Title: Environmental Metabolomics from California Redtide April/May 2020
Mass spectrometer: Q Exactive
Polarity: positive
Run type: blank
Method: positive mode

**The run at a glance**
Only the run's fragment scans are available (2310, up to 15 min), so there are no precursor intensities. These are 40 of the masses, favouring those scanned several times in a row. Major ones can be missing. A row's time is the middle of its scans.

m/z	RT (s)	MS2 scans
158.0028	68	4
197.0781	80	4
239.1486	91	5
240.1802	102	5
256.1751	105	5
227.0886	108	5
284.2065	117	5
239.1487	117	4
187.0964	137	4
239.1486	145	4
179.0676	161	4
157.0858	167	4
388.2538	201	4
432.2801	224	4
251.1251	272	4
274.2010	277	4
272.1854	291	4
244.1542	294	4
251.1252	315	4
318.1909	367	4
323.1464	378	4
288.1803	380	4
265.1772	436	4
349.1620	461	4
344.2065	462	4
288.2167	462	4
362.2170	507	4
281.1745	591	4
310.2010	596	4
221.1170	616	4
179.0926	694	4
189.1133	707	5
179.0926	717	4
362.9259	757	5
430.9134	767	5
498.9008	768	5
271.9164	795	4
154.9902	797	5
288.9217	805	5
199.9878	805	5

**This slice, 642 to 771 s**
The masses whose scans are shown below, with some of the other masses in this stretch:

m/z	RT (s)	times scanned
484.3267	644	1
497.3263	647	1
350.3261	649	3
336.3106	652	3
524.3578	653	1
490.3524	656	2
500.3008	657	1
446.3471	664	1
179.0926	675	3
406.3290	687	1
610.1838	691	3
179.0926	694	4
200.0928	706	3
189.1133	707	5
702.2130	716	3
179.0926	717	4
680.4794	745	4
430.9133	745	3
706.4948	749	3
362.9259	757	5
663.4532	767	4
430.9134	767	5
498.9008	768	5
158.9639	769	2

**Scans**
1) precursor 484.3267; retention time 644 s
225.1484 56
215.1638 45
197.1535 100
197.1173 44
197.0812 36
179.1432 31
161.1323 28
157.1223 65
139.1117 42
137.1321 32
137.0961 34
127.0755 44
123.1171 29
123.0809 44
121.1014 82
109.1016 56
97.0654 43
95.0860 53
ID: Ion formula probably C26H46NO7+.
Fragment ions:
- m/z 225.1484 C13H21O3+
- m/z 197.1535 C12H21O2+
- m/z 197.1173 C11H17O3+
- m/z 197.0812 C10H13O4+
- m/z 179.1432 C12H19O+
- m/z 161.1323 C12H17+
- m/z 157.1223 C9H17O2+
- m/z 139.1117 C9H15O+
- m/z 137.1321 C10H17+
- m/z 127.0755 C7H11O2+
- m/z 123.1171 C9H15+
- m/z 109.1016 C8H13+
- m/z 97.0654 C6H9O+
- m/z 95.0860 C7H11+

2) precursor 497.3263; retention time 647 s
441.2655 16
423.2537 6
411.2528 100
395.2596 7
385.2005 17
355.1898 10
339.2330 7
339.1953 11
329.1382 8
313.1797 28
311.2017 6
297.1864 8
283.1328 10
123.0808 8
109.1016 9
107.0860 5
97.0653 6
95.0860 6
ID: Composition C31H45O5+; not identified further.

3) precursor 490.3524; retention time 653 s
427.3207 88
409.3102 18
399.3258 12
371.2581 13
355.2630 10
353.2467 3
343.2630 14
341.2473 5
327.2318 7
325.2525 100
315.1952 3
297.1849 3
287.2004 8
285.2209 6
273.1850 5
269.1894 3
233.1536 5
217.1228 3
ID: Composition C29H48NO5+; not identified further.
Fragment ions:
- m/z 427.3207 C28H43O3+
- m/z 409.3102 C28H41O2+
- m/z 399.3258 C27H43O2+
- m/z 371.2581 C24H35O3+
- m/z 287.2004 C19H27O2+
- m/z 273.1850 C18H25O2+
- m/z 233.1536 C15H21O2+

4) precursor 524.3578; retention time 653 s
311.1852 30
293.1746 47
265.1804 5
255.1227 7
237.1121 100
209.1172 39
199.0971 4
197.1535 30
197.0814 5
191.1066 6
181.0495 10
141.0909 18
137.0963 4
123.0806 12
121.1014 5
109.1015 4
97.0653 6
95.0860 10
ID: Ion C29H50NO7+, likely [M+NH4]+ of C29H46O7; structure open.
Fragment ions:
- m/z 265.1804 C16H25O3+
- m/z 255.1227 C13H19O5+
- m/z 237.1121 C13H17O4+
- m/z 209.1172 C12H17O3+
- m/z 199.0971 C10H15O4+
- m/z 197.1535 C12H21O2+
- m/z 197.0814 C10H13O4+
- m/z 191.1066 C12H15O2+
- m/z 181.0495 C9H9O4+
- m/z 141.0909 C8H13O2+
- m/z 109.1015 C8H13+
- m/z 97.0653 C6H9O+
- m/z 95.0860 C7H11+

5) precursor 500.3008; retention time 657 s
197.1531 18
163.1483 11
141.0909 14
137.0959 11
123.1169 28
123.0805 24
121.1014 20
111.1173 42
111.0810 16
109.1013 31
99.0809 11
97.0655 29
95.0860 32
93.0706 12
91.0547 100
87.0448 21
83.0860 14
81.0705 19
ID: Ion C29H42NO6+, likely [M+NH4]+ of C29H38O6; structure open.
Fragment ions:
- m/z 163.1483 C12H19+
- m/z 141.0909 C8H13O2+
- m/z 123.1169 C9H15+
- m/z 111.1173 C8H15+
- m/z 111.0810 C7H11O+
- m/z 109.1013 C8H13+
- m/z 99.0809 C6H11O+
- m/z 97.0655 C6H9O+
- m/z 95.0860 C7H11+
- m/z 93.0706 C7H9+
- m/z 91.0547 C7H7+
- m/z 87.0448 C4H7O2+
- m/z 83.0860 C6H11+
- m/z 81.0705 C6H9+

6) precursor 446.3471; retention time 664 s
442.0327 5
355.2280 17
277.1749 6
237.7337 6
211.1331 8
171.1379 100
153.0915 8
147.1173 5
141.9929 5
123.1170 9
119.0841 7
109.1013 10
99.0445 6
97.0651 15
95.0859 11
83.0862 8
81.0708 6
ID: Ion C24H48NO6+, likely [M+NH4]+ of C24H44O6; structure open.
Structure candidates for C24H44O6 [M+NH4]+, most likely first:
- Stearolac, CCCCCCCCCCCCCCCCCC(=O)OC(C)C(=O)OC(C)C(=O)O 0.41
- not listed 0.59
Fragment ions:
- m/z 211.1331 C12H19O3+
- m/z 171.1379 C10H19O2+
- m/z 153.0915 C9H13O2+
- m/z 147.1173 C11H15+
- m/z 123.1170 C9H15+
- m/z 109.1013 C8H13+
- m/z 99.0445 C5H7O2+
- m/z 97.0651 C6H9O+
- m/z 95.0859 C7H11+
- m/z 83.0862 C6H11+
- m/z 81.0708 C6H9+

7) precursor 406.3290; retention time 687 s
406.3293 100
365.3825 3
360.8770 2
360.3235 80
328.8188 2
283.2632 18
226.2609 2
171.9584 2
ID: Ion formula probably C23H45NNaO3+.

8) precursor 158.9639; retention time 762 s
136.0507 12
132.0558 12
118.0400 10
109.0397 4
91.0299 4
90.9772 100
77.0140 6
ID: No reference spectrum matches. No formula scored well.

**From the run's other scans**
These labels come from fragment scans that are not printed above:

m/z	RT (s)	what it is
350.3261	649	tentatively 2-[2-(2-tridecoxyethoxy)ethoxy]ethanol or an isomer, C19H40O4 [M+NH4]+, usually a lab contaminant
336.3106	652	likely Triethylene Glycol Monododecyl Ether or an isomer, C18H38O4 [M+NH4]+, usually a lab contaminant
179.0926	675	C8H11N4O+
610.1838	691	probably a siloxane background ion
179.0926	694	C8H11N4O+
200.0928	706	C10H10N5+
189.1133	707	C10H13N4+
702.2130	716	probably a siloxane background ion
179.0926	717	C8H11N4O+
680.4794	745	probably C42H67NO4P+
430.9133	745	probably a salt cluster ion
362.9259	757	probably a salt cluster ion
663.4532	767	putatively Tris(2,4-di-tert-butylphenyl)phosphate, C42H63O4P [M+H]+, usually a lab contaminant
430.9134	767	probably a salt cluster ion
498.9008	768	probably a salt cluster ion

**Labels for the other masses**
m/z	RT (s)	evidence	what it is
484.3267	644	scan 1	tentatively C26H46NO7+
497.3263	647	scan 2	probably C31H45O5+
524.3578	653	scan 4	probably C29H46O7 [M+NH4]+
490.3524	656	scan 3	C29H48NO5+
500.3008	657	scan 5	probably C29H38O6 [M+NH4]+
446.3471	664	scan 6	probably C24H44O6 [M+NH4]+
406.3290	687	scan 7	tentatively C23H45NNaO3+
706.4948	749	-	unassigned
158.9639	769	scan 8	unassigned